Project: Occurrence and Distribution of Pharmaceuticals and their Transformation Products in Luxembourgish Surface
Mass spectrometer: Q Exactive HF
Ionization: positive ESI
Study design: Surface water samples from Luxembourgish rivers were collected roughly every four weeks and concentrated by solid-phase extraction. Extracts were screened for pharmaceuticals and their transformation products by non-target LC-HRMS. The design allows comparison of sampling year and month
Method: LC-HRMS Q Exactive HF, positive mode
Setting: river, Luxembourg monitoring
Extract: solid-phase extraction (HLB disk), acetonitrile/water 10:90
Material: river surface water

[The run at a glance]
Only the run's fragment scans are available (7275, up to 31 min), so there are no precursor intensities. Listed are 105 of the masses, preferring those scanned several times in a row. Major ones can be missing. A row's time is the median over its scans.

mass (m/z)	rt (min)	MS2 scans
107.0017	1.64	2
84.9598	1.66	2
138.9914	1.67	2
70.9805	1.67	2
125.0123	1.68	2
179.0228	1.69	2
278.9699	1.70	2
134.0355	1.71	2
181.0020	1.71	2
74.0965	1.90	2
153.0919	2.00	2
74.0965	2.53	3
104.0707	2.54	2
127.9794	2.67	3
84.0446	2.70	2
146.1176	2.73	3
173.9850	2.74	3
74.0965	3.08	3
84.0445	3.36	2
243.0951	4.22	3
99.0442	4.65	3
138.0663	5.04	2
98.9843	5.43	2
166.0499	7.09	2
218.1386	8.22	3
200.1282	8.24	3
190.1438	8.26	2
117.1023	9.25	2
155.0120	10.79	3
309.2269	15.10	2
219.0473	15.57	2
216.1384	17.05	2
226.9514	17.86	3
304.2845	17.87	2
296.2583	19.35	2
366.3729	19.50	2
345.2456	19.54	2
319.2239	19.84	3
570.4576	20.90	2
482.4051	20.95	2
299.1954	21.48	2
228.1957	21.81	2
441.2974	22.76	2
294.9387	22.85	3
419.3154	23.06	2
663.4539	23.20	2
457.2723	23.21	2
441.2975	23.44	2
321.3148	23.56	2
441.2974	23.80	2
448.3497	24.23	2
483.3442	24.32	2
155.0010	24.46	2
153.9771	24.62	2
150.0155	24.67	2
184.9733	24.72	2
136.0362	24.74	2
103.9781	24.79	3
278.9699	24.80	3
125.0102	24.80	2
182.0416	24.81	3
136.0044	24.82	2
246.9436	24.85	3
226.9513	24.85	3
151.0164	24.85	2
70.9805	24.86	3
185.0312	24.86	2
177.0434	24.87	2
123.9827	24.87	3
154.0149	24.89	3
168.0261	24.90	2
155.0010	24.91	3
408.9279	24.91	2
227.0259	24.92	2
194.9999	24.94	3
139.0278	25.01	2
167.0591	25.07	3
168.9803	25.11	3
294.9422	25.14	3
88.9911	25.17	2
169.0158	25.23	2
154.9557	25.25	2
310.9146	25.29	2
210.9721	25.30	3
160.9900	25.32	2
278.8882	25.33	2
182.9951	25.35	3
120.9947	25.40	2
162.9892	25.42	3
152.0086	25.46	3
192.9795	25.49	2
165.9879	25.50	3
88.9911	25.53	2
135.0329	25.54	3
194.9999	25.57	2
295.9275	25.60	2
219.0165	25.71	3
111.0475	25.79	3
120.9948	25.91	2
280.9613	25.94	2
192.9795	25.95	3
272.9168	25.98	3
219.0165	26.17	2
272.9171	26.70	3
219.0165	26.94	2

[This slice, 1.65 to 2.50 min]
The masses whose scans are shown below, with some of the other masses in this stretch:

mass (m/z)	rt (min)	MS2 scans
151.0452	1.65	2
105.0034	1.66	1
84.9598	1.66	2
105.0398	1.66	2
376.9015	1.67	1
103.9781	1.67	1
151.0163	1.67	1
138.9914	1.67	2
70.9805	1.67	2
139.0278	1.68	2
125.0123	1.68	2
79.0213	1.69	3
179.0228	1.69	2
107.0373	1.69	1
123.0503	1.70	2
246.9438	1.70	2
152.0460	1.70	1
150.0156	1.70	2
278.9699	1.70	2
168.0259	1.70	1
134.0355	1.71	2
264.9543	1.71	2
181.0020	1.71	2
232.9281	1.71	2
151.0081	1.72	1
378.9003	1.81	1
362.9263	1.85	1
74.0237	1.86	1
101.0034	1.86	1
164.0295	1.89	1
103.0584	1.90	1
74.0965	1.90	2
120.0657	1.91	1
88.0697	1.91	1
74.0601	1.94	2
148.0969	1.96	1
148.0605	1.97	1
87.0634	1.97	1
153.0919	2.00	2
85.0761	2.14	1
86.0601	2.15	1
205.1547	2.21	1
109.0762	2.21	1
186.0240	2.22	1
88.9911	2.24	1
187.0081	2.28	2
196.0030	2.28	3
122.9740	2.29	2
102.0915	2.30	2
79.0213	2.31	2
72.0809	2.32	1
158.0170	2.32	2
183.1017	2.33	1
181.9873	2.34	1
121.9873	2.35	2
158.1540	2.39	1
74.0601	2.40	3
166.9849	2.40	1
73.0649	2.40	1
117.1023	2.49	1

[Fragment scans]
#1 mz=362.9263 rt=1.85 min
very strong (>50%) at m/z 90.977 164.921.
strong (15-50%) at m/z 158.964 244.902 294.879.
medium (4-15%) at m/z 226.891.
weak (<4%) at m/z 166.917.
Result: Likely salt cluster ion. Estimated probability 0.80.

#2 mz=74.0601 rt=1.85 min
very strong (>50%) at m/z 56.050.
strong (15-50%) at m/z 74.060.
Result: Ion C3H8NO+, likely [M+H]+ of C3H7NO; structure open. This scan alone may not settle the call. Estimated probability 0.89.
Peak formulas, by exact mass:
m/z 74.060 precursor
m/z 56.050 C3H6N+ (loss of H2O)
Possible structures for C3H7NO [M+H]+ (probability):
0.37 Aminoacetone, CC(=O)CN
0.06 Acetone oxime, CC(C)=NO
0.03 N-Methylacetamide, CNC(C)=O
0.03 3-Aminopropanal, NCCC=O
0.51 none of these

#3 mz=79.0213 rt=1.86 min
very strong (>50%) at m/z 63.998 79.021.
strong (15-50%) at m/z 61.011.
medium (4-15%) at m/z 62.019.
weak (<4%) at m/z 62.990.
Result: [M+H]+ of C2H6OS: Dimethyl sulfoxide, C[S+](C)[O-]. Estimated probability 0.90.
Peak formulas, by exact mass:
m/z 79.021 precursor
m/z 61.011 C2H5S+ (loss of H2O)
Possible structures for C2H6OS [M+H]+ (probability):
0.90 Dimethyl sulfoxide, C[S+](C)[O-]
0.10 none of these

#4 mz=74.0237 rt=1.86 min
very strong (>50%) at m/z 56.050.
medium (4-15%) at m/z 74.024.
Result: Composition C2H4NO2+; not identified further. Possibly formed in the source. Much of the strong signal is not assigned to this ion.

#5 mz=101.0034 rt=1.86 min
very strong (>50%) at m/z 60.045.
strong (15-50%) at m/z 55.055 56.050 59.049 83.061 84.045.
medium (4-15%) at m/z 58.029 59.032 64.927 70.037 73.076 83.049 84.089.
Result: Composition C2H6NaOS+; not identified further. This ion alone may not settle the call.

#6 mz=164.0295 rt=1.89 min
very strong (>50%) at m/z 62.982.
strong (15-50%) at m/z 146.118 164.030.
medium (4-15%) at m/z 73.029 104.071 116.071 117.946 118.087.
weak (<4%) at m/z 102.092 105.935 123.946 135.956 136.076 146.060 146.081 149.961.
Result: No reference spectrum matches. Formula: undetermined.

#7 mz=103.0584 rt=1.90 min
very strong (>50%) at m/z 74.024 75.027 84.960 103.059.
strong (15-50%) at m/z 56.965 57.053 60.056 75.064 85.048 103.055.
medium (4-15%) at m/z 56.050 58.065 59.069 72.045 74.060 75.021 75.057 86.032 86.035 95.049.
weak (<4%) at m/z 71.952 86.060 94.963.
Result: Composition C4H8NO2+; not identified further. What was isolated is the M+1 isotope of that ion.

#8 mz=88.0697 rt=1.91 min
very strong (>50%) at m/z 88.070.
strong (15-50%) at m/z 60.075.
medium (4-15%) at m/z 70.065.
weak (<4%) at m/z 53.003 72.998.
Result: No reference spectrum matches. Formula: undetermined. Losses from the precursor: CO to 60.075.

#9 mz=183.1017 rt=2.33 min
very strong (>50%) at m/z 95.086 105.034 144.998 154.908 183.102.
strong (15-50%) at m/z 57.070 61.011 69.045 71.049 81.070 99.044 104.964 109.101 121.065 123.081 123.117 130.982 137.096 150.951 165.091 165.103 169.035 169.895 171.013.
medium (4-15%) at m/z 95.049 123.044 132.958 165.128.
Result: Ion C10H15O3+, likely [M+H]+ of C10H14O3; structure open. Estimated probability 0.84.
Peak formulas, by exact mass:
m/z 183.102 precursor
m/z 165.091 C10H13O2+ (loss of H2O)
m/z 137.096 C9H13O+ (loss of CH2O2)
m/z 123.081 C8H11O+ (loss of C2H4O2)
m/z 123.044 C7H7O2+ (loss of C3H8O)
m/z 121.065 C8H9O+ (loss of C2H6O2)
m/z 109.101 C8H13+ (loss of C2H2O3)
m/z 105.034 C7H5O+
m/z 99.044 C5H7O2+ (loss of C5H8O)
m/z 95.086 C7H11+ (loss of C3H4O3)
m/z 95.049 C6H7O+ (loss of C4H8O2)
m/z 81.070 C6H9+
m/z 71.049 C4H7O+
m/z 57.070 C4H9+

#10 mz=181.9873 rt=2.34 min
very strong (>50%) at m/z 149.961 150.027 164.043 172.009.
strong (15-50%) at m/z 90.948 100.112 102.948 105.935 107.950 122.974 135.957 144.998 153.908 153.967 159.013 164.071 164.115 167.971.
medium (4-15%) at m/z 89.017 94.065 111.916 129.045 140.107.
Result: Reads as iron adduct ion (FeC3H10O5+). Estimated probability 0.81.

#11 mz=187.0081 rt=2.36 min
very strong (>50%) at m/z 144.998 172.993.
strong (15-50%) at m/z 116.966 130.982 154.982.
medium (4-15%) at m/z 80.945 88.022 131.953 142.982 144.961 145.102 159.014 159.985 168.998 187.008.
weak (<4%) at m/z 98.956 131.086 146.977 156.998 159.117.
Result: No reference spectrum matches. Formula: undetermined. Losses from the precursor: CH4O to 154.982, C2H2O to 144.998.

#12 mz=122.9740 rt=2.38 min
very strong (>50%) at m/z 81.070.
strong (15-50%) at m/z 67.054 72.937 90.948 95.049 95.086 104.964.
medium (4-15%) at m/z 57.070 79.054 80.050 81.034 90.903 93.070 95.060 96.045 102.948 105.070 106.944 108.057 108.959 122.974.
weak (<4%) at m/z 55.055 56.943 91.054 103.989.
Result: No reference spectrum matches. Formula: undetermined. Losses from the precursor: H2O to 104.964, CH4O to 90.948.

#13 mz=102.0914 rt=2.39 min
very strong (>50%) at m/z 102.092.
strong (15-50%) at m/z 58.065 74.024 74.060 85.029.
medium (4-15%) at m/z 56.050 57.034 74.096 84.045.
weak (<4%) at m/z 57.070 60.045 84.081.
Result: Composition C5H12NO+; not identified further. Possibly formed in the source.

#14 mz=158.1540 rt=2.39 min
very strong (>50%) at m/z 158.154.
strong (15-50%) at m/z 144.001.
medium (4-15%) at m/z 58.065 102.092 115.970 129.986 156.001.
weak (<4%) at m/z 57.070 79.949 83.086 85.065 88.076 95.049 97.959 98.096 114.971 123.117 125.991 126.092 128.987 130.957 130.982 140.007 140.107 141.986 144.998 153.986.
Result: Composition C9H20NO+; not identified further.

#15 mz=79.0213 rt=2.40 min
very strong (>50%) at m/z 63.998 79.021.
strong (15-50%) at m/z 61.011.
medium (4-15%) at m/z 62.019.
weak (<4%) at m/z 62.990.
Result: [M+H]+ of C2H6OS: Dimethyl sulfoxide, C[S+](C)[O-]. Estimated probability 0.90.
Peak formulas, by exact mass:
m/z 79.021 precursor
m/z 61.011 C2H5S+ (loss of H2O)
Possible structures for C2H6OS [M+H]+ (probability):
0.90 Dimethyl sulfoxide, C[S+](C)[O-]
0.10 none of these

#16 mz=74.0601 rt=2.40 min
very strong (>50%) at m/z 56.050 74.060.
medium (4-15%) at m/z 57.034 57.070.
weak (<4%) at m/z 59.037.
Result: Ion C3H8NO+, likely [M+H]+ of C3H7NO; structure open. Estimated probability 0.92.
Peak formulas, by exact mass:
m/z 74.060 precursor
m/z 57.034 C3H5O+ (loss of NH3)
m/z 56.050 C3H6N+ (loss of H2O)
Possible structures for C3H7NO [M+H]+ (probability):
0.28 Aminoacetone, CC(=O)CN
0.72 none of these

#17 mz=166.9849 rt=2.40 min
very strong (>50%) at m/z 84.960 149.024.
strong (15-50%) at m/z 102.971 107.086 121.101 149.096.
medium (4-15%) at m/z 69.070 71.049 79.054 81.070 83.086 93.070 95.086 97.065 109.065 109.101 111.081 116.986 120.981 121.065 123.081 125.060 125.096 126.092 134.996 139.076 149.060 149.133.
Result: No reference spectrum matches. Formula: undetermined.

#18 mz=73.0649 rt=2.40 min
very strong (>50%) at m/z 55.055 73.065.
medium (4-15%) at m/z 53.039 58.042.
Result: Ion C4H9O+, likely [M+H]+ of C4H8O; structure open. Estimated probability 0.94.
Peak formulas, by exact mass:
m/z 73.065 precursor
m/z 55.055 C4H7+ (loss of H2O)
Possible structures for C4H8O [M+H]+ (probability):
0.25 Tetrahydrofuran, C1CCOC1
0.08 Butanone, CCC(C)=O
0.06 2-methylpropanal, CC(C)C=O
0.03 Cyclobutanol, OC1CCC1
0.58 none of these

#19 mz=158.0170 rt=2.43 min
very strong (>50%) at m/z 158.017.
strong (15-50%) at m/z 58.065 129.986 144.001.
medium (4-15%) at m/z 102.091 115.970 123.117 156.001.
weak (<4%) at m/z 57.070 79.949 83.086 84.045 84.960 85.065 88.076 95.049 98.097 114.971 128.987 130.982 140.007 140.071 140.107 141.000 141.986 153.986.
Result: Likely metal adduct ion. Estimated probability 0.65.

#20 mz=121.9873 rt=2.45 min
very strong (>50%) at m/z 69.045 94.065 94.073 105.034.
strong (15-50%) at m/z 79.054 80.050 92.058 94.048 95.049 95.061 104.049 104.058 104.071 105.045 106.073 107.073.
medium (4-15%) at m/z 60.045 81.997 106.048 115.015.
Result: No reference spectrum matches. Formula: undetermined.

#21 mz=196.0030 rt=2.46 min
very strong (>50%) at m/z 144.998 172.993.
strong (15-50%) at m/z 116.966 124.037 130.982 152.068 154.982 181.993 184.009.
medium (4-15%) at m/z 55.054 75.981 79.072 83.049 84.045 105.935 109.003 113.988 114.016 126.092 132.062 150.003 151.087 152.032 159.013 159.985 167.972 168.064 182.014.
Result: Likely inorganic or metal-containing ion. This scan alone may not settle the call. Estimated probability 0.78.

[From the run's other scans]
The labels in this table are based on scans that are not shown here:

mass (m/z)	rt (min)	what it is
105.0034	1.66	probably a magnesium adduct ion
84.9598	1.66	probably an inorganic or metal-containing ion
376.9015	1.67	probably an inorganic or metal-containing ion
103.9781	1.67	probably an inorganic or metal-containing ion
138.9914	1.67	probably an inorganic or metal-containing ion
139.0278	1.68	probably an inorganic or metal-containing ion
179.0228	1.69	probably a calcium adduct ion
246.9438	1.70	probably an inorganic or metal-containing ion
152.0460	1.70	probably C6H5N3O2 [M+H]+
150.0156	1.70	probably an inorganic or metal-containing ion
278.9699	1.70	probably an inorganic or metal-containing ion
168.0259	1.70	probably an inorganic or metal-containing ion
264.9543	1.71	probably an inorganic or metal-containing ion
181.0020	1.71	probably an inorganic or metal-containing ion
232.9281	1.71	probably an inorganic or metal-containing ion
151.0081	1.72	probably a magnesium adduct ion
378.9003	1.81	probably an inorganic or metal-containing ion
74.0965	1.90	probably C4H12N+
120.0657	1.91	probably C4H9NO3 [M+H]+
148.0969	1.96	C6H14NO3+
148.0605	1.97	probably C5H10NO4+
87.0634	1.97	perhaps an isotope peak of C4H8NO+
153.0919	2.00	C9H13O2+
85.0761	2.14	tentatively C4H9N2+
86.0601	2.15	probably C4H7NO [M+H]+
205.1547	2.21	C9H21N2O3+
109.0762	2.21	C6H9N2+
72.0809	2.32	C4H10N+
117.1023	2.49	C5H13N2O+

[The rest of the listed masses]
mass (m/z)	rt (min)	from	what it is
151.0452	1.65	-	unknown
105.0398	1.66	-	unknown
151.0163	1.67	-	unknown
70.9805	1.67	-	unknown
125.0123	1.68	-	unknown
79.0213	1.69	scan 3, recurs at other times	Dimethyl sulfoxide, C2H6OS [M+H]+, usually a lab contaminant (perhaps background, or a peak's tail)
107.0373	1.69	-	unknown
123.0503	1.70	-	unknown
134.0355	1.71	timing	probably [M+H-H2O]+ of the molecule that gives 152.0460 (C6H5N3O2)
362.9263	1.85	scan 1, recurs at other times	probably a salt cluster ion (perhaps background, or a peak's tail)
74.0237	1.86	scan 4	probably C2H4NO2+ (the spectrum may be mixed)
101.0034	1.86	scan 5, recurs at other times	probably C2H6NaOS+ (perhaps background, or a peak's tail)
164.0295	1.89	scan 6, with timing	probably [M+2Na-H]+ of the molecule that gives 120.0657 (C4H9NO3)
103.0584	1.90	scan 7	perhaps an isotope peak of C4H8NO2+
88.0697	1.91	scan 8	unknown
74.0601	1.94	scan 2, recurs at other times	probably C3H7NO [M+H]+ (perhaps background, or a peak's tail)
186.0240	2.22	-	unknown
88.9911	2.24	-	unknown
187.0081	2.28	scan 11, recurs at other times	unknown (perhaps background, or a peak's tail)
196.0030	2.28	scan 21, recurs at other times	probably an inorganic or metal-containing ion (perhaps background, or a peak's tail)
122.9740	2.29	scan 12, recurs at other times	unknown (perhaps background, or a peak's tail)
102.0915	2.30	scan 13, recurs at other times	probably C5H12NO+ (perhaps background, or a peak's tail)
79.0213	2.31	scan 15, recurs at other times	Dimethyl sulfoxide, C2H6OS [M+H]+, usually a lab contaminant (perhaps background, or a peak's tail)
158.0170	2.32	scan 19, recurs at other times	probably a metal adduct ion (perhaps background, or a peak's tail)
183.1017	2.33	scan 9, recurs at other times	probably C10H14O3 [M+H]+ (perhaps background, or a peak's tail)
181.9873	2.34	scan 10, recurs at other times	probably an iron adduct ion (perhaps background, or a peak's tail)
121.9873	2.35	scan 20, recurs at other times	unknown (perhaps background, or a peak's tail)
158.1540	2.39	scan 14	probably C9H20NO+
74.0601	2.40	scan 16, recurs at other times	probably C3H7NO [M+H]+ (perhaps background, or a peak's tail)
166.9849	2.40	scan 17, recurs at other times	unknown (perhaps background, or a peak's tail)
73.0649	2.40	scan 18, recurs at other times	probably C4H8O [M+H]+ (perhaps background, or a peak's tail)

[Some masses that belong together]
- At 1.70 min, 2 masses probably come from one molecule, C6H5N3O2: 152.0460 [M+H]+ and 134.0355 [M+H-H2O]+.
- At 1.91 min, 2 masses probably come from one molecule, C4H9NO3: 120.0657 [M+H]+ and 164.0295 [M+2Na-H]+.